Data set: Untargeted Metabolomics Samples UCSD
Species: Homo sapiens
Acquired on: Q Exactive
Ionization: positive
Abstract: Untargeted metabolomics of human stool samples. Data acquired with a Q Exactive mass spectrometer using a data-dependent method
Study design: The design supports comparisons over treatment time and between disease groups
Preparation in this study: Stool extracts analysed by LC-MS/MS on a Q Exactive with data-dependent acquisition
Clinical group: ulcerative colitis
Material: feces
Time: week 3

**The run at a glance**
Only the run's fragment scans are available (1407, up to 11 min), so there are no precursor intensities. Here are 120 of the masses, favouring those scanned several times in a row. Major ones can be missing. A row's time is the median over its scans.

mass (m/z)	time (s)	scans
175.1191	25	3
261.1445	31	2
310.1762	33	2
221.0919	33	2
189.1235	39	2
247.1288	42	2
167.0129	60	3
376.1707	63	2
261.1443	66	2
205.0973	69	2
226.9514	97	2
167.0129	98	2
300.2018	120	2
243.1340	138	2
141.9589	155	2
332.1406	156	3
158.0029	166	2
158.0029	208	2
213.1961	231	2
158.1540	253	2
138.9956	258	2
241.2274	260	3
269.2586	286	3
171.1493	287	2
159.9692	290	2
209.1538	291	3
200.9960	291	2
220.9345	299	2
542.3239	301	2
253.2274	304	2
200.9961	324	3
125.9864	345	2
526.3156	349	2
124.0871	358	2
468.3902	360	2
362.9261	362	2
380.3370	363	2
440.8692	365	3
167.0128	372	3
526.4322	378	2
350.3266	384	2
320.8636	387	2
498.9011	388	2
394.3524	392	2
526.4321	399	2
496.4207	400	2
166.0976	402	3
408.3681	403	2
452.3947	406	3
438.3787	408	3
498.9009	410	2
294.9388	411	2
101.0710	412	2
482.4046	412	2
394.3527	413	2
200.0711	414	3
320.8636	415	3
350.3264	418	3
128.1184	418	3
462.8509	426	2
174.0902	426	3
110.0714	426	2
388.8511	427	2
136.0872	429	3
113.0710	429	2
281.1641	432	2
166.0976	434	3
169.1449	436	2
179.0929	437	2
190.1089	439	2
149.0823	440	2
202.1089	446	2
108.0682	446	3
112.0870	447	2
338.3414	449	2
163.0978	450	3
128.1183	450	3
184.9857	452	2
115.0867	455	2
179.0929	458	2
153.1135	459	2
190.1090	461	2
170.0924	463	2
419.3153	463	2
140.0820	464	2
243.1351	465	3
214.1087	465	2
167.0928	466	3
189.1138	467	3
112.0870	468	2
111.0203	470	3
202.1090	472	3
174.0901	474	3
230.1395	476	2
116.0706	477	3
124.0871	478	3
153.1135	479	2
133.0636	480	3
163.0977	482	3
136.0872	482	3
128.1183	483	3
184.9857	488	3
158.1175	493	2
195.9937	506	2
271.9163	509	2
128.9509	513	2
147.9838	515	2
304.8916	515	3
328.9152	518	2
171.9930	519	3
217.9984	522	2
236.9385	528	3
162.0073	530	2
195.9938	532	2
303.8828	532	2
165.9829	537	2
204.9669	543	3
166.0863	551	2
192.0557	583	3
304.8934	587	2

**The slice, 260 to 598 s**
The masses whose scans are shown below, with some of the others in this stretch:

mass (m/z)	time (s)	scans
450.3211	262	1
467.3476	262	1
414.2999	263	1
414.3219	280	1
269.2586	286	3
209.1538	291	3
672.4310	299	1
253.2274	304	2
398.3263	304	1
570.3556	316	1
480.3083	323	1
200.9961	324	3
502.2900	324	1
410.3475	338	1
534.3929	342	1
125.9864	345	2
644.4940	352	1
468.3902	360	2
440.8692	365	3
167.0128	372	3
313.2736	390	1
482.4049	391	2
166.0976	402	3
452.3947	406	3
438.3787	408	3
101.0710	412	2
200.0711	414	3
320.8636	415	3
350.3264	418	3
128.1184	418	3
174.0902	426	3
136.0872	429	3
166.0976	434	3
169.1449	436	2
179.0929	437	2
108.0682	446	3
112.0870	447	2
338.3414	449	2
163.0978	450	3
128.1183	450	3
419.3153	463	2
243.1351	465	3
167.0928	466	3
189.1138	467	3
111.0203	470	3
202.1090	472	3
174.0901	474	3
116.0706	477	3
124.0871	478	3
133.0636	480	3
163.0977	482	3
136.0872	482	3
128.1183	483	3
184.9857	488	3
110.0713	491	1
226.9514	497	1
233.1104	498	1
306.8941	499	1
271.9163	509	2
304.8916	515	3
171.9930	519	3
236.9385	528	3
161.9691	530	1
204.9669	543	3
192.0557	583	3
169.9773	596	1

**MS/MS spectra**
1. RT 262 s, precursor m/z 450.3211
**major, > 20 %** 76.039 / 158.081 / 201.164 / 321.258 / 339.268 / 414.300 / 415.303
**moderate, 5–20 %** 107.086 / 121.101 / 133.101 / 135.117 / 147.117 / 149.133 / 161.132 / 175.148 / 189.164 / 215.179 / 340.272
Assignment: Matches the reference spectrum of Glycoursodeoxycholic acid. Formula C26H43NO5, ion [M+H]+, structure CC(CCC(=O)NCC(=O)O)C1CCC2C3C(O)CC4CC(O)CCC4(C)C3CCC12C.
Peaks: 76.039 C2H6NO2+ | 107.086 C8H11+ | 121.101 C9H13+ | 133.101 C10H13+ | 135.117 C10H15+ | 147.117 C11H15+ | 149.133 C11H17+ | 158.081 C7H12NO3+ (piece *C(C)CCC(=O)NCC(=O)O) | 161.132 C12H17+ | 175.148 C13H19+ | 189.164 C14H21+ | 201.164 C15H21+ | 215.179 C16H23+ | 321.258 C24H33+ | 339.268 C24H35O+ | 414.300 C26H40NO3+ (2 H2O lost)

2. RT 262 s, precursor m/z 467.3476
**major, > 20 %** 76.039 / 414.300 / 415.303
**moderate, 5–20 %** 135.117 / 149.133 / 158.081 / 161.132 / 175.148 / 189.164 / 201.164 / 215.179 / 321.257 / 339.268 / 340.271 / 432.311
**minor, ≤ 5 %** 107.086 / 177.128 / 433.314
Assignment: Appears at about the same time as scan 1, and the two masses fit one molecule, C26H43NO5, as [M+H]+ there and [M+NH4]+ here. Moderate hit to Glycoursodeoxycholic acid, CC(CCC(=O)NCC(=O)O)C1CCC2C3C(O)CC4CC(O)CCC4(C)C3CCC12C; C26H43NO5 as [M+NH4]+. The formula is firmer than the structure.
Peaks: 76.039 C2H6NO2+ | 149.133 C11H17+ | 158.081 C7H12NO3+ | 161.132 C12H17+ | 175.148 C13H19+ | 177.128 C12H17O+ | 189.164 C14H21+ | 201.164 C15H21+ | 215.179 C16H23+ | 321.257 C24H33+ | 339.268 C24H35O+ | 414.300 C26H40NO3+ (2 H2O + NH3 lost) | 432.311 C26H42NO4+ (H2O + NH3 lost)

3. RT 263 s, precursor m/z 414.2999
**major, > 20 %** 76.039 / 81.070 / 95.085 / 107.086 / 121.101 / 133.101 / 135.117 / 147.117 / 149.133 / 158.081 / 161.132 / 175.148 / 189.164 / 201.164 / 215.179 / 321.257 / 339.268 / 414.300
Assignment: Appears at about the same time as scan 1, and together they fit one molecule, C26H43NO5, as [M+H]+ there and [M+H-2H2O]+ here. That would make the ion C26H40NO3+.
Peaks: 76.039 C2H6NO2+ | 81.070 C6H9+ | 95.085 C7H11+ | 107.086 C8H11+ | 121.101 C9H13+ | 133.101 C10H13+ | 135.117 C10H15+ | 147.117 C11H15+ | 149.133 C11H17+ | 158.081 C7H12NO3+ | 161.132 C12H17+ | 175.148 C13H19+ | 189.164 C14H21+ | 201.164 C15H21+ | 215.179 C16H23+ | 321.257 C24H33+ (C2H7NO3 lost) | 339.268 C24H35O+ (C2H5NO2 lost) | 414.300 C26H40NO3+ (precursor)

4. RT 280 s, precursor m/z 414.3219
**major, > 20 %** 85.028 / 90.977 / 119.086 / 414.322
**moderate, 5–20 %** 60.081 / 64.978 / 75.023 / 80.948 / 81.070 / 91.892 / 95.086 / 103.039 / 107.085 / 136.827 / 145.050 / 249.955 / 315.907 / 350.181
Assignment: Lipid: CAR 16:1;O (C23H43NO5, [M+H]+). The places of the oxygens and of any double bond are not determined.
Peaks: 60.081 C3H10N+ | 81.070 C6H9+ | 85.028 C4H5O2+ | 95.086 C7H11+ | 103.039 C4H7O3+ | 107.085 C8H11+ | 119.086 C9H11+ | 145.050 C6H9O4+ | 414.322 C23H44NO5+ (precursor)

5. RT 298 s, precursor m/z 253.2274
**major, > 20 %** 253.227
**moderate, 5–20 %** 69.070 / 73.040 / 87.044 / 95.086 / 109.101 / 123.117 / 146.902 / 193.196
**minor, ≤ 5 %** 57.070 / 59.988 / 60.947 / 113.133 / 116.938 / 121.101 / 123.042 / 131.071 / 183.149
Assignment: Ion formula C15H29N2O+; adduct and structure open. (p = 0.97).
Peaks: 57.070 C4H9+ | 69.070 C5H9+ | 73.040 C2H5N2O+ | 95.086 C7H11+ | 109.101 C8H13+ | 113.133 C8H17+ | 121.101 C9H13+ | 123.117 C9H15+ | 183.149 C10H19N2O+ (C5H10 lost) | 193.196 C14H25+ (CH4N2O lost) | 253.227 C15H29N2O+ (precursor)

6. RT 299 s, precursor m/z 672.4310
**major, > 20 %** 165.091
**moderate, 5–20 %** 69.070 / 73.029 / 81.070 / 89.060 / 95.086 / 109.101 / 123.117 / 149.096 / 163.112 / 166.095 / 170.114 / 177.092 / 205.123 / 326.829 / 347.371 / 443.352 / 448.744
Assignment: Likely formula C35H58O11 ([M+NH4]+, ion C35H62NO11+). (p = 0.95).
Peaks: 69.070 C5H9+ | 73.029 C3H5O2+ | 81.070 C6H9+ | 89.060 C4H9O2+ | 95.086 C7H11+ | 109.101 C8H13+ | 123.117 C9H15+ | 149.096 C10H13O+ | 163.112 C11H15O+ | 165.091 C10H13O2+ | 177.092 C11H13O2+ | 205.123 C13H17O2+ | 443.352 C29H47O3+

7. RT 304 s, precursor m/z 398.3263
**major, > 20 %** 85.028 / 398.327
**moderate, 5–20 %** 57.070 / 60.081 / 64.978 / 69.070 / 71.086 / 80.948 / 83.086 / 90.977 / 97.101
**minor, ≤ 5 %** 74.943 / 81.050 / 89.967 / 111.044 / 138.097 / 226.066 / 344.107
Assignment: Ion formula C23H44NO4+; adduct and structure open. (p = 1.00). Likely class: Fatty Acyls.
Peaks: 57.070 C4H9+ | 60.081 C3H10N+ | 69.070 C5H9+ | 71.086 C5H11+ | 83.086 C6H11+ | 85.028 C4H5O2+ | 97.101 C7H13+ | 111.044 C6H7O2+ | 398.327 C23H44NO4+ (precursor)

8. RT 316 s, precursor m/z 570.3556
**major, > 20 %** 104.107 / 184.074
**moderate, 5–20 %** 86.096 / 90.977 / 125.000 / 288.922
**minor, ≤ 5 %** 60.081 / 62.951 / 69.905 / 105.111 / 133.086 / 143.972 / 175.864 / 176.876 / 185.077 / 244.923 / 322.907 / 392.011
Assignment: Level 3: LPC 22:5 | C30H52NO7P | [M+H]+.
Peaks: 60.081 C3H10N+ | 86.096 C5H12N+ | 104.107 C5H14NO+ | 125.000 C2H6O4P+ | 184.074 C5H15NO4P+

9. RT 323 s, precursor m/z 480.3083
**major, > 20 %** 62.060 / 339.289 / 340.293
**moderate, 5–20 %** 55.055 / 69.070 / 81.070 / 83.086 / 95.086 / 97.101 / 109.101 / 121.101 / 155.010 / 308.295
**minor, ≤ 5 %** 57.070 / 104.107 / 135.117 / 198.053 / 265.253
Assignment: Level 3: LPE 18:1 | C23H46NO7P | [M+H]+.
Peaks: 55.055 C4H7+ | 62.060 C2H8NO+ | 69.070 C5H9+ | 81.070 C6H9+ | 83.086 C6H11+ | 95.086 C7H11+ | 97.101 C7H13+ | 109.101 C8H13+ | 121.101 C9H13+ | 135.117 C10H15+ | 155.010 C3H8O5P+ | 265.253 C18H33O+ | 308.295 C20H38NO+ | 339.289 C21H39O3+

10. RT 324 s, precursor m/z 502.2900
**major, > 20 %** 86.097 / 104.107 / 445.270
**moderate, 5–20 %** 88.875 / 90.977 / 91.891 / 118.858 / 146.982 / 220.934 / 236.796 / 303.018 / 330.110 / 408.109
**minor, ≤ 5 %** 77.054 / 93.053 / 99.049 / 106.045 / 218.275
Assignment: Appears at about the same time as scan 9, and the two masses fit one molecule, C23H46NO7P, as [M+H]+ there and [M+Na]+ here. A weak lead: LPC 15:1, C23H46NO7P, [M+Na]+. (p = 0.70).
Peaks: 86.097 C5H12N+ | 104.107 C5H14NO+ | 146.982 C2H5NaO4P+ | 445.270 C21H43NaO6P+ (C2H3NO lost)

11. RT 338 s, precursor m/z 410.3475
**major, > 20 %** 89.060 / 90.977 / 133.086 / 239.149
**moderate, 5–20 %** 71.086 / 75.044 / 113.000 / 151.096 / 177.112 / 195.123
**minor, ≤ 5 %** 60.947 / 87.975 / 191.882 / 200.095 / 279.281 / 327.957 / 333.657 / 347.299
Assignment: Likely formula C21H44O6 ([M+NH4]+, ion C21H48NO6+). (p = 0.97).
Peaks: 71.086 C5H11+ | 75.044 C3H7O2+ | 151.096 C6H15O4+ | 195.123 C8H19O5+ | 239.149 C10H23O6+
Possible structures for C21H44O6 [M+NH4]+ (probability): 2-[2-[2-[2-(2-undecoxyethoxy)ethoxy]ethoxy]ethoxy]ethanol, CCCCCCCCCCCOCCOCCOCCOCCOCCO: 0.43 | CCCCCCCCCC(C)OCCOCCOCCOCCOCCO: 0.19 | CCCCCCCCC(CC)OCCOCCOCCOCCOCCO: 0.06 | not listed: 0.32

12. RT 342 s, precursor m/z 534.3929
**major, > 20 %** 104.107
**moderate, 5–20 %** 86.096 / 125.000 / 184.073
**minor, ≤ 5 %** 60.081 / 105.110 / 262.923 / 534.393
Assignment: Ion formula C28H57NO6P+; adduct and structure open. (p = 0.99). Likely class: Glycerophospholipids.
Peaks: 60.081 C3H10N+ | 86.096 C5H12N+ | 104.107 C5H14NO+ | 125.000 C2H6O4P+ | 184.073 C5H15NO4P+ | 534.393 C28H57NO6P+ (precursor)

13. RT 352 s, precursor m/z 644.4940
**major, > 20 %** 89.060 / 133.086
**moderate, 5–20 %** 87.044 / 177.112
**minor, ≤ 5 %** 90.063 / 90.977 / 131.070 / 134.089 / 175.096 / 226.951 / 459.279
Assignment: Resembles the [M+NH4]+ spectrum of Polidocanol (CCCCCCCCCCCCOCCOCCOCCOCCOCCOCCOCCOCCOCCO, m/z 600.4681); the precursor differs by +C2H4O. So [M+NH4]+ of C32H66O11. Treat the relationship as a lead only.
Peaks: 87.044 C4H7O2+ | 89.060 C4H9O2+ | 131.070 C6H11O3+ | 133.086 C6H13O3+ | 175.096 C8H15O4+ | 177.112 C8H17O4+ | 459.279 C20H43O11+

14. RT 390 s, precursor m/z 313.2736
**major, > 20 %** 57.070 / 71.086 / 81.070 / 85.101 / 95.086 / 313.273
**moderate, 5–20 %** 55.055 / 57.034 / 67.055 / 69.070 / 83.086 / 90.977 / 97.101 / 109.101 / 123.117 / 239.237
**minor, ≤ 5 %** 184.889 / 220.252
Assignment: Ion formula C19H37O3+; adduct and structure open. (p = 1.00).
Peaks: 55.055 C4H7+ | 57.034 C3H5O+ | 57.070 C4H9+ | 67.055 C5H7+ | 69.070 C5H9+ | 71.086 C5H11+ | 81.070 C6H9+ | 83.086 C6H11+ | 85.101 C6H13+ | 95.086 C7H11+ | 97.101 C7H13+ | 109.101 C8H13+ | 123.117 C9H15+ | 239.237 C16H31O+ (C3H6O2 lost) | 313.273 C19H37O3+ (precursor)

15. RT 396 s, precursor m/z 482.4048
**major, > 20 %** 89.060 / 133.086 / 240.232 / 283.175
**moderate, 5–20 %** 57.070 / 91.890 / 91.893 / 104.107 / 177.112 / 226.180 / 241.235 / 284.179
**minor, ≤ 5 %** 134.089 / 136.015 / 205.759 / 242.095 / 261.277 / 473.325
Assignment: Ion formula C25H56NO7+; adduct and structure open. (p = 0.98). Likely class: Organooxygen compounds.
Peaks: 57.070 C4H9+ | 226.180 C13H24NO2+ | 240.232 C15H30NO+ | 283.175 C12H27O7+

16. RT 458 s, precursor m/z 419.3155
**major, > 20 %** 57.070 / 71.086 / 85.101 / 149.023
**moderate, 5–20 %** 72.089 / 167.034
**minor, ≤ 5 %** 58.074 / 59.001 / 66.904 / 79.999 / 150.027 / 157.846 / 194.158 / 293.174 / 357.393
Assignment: Diisononyl phthalate, C26H42O4, [M+H]+, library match (level 2). SMILES CC(C)CCCCCCOC(=O)c1ccccc1C(=O)OCCCCCCC(C)C Regioisomers cannot be ruled out by MS2.
Peaks: 57.070 C4H9+ | 71.086 C5H11+ | 85.101 C6H13+ | 149.023 C8H5O3+ | 293.174 C17H25O4+

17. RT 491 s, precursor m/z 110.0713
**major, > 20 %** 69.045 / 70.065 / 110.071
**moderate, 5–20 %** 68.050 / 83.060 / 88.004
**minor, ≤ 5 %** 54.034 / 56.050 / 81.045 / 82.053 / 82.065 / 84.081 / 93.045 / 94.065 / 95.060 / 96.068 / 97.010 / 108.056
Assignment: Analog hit: Betazole | NCCc1cc[nH]n1 | [M+H]+ | delta -2.0157 | -H2. Ion C5H8N3+, neutral C5H7N3. The formula is firmer than the structure.
Peaks: 68.050 C4H6N+ (CH2N2 lost) | 69.045 C3H5N2+ (C2H3N lost) | 70.065 C4H8N+ (CN2 lost) | 83.060 C4H7N2+ (HCN lost) | 93.045 C5H5N2+ (NH3 lost) | 110.071 C5H8N3+ (precursor)

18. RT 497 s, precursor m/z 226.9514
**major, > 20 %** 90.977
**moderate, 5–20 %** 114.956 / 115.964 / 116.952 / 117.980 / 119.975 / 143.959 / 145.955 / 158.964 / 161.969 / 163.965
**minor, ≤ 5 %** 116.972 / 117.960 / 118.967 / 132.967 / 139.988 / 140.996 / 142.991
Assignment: Likely salt cluster ion. (p = 0.80)

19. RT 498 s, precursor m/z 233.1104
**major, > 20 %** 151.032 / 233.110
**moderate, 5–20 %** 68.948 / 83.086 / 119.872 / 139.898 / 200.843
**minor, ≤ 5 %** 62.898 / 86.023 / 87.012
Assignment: Likely formula C13H16N2S ([M+H]+, ion C13H17N2S+). (p = 0.72).
Peaks: 83.086 C6H11+ | 151.032 C7H7N2S+ (C6H10 lost) | 233.110 C13H17N2S+ (precursor)
Possible structures for C13H16N2S [M+H]+ (probability): N-Cyclohexyl-1,3-benzothiazol-2-amine, c1ccc2sc(NC3CCCCC3)nc2c1: 0.16 | not listed: 0.84

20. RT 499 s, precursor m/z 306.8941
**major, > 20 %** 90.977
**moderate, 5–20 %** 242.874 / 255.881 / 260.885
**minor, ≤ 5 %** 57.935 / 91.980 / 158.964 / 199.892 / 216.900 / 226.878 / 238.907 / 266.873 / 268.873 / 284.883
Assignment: Likely inorganic or metal-containing ion. (p = 0.80)

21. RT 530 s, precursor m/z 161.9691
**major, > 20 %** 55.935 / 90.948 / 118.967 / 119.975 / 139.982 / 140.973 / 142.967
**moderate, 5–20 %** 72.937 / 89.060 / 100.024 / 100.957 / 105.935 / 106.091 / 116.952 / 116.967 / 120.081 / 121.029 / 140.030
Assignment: Likely inorganic or metal-containing ion. (p = 0.80)

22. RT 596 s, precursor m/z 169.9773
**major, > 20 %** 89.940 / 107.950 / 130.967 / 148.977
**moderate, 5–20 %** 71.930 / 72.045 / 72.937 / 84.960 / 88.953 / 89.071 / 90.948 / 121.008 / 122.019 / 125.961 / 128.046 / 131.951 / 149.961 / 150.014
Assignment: Likely inorganic or metal-containing ion. (p = 0.80)

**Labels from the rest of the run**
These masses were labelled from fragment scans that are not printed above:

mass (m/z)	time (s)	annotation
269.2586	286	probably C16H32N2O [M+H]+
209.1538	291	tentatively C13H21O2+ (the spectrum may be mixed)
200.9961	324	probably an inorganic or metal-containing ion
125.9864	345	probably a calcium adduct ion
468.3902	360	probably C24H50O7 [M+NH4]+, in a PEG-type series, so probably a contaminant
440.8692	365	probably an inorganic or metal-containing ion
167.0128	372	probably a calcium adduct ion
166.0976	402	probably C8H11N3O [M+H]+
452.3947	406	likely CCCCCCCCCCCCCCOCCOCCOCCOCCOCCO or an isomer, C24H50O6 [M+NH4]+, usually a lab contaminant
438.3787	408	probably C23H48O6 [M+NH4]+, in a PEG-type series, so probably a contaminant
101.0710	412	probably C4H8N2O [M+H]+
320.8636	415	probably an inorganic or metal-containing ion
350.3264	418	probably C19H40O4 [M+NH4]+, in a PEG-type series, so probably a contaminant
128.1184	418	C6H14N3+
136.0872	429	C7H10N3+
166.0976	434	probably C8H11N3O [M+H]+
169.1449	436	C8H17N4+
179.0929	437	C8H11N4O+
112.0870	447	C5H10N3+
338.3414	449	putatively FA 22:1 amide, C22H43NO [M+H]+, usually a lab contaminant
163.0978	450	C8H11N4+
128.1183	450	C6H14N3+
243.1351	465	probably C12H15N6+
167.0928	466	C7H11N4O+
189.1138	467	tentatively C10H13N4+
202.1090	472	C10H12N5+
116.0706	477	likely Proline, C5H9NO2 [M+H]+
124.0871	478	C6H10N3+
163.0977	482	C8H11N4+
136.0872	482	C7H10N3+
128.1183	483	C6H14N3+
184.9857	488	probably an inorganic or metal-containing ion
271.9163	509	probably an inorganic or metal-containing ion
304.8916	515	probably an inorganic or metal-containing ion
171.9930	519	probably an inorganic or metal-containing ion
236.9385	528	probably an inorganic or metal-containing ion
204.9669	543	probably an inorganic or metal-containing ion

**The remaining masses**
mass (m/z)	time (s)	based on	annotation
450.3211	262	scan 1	putatively Glycoursodeoxycholic acid, C26H43NO5 [M+H]+
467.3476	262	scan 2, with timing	probably [M+NH4]+ of the molecule that gives 450.3211 (putatively Glycoursodeoxycholic acid)
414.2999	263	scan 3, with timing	probably [M+H-2H2O]+ of the molecule that gives 450.3211 (putatively Glycoursodeoxycholic acid)
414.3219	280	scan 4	CAR 16:1;O, C23H43NO5 [M+H]+
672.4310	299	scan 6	probably C35H58O11 [M+NH4]+
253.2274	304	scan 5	C15H29N2O+
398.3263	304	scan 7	C23H44NO4+
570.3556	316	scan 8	LPC 22:5, C30H52NO7P [M+H]+
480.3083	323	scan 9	LPE 18:1, C23H46NO7P [M+H]+
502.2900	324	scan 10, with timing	probably [M+Na]+ of the molecule that gives 480.3083 (LPE 18:1)
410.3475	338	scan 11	probably C21H44O6 [M+NH4]+
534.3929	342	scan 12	C28H57NO6P+
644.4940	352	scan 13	probably C32H66O11 [M+NH4]+, in a PEG-type series, so probably a contaminant
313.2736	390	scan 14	C19H37O3+
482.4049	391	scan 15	C25H56NO7+, in a PEG-type series, so probably a contaminant
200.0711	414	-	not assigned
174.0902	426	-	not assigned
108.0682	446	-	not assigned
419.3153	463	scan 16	putatively Diisononyl phthalate or an isomer, C26H42O4 [M+H]+, usually a lab contaminant
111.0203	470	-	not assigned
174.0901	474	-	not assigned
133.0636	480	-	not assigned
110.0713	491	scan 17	probably C5H7N3 [M+H]+
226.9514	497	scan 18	probably a salt cluster ion
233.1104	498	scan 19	probably C13H16N2S [M+H]+
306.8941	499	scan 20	probably an inorganic or metal-containing ion
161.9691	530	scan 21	probably an inorganic or metal-containing ion
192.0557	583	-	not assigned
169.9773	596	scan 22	probably an inorganic or metal-containing ion

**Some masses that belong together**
- At 262 s, 3 masses probably come from one molecule, putatively Glycoursodeoxycholic acid (C26H43NO5): 450.3211 [M+H]+, 467.3476 [M+NH4]+ and 414.2999 [M+H-2H2O]+.
- At 323 s, 2 masses probably come from one molecule, LPE 18:1 (C23H46NO7P): 480.3083 [M+H]+ and 502.2900 [M+Na]+.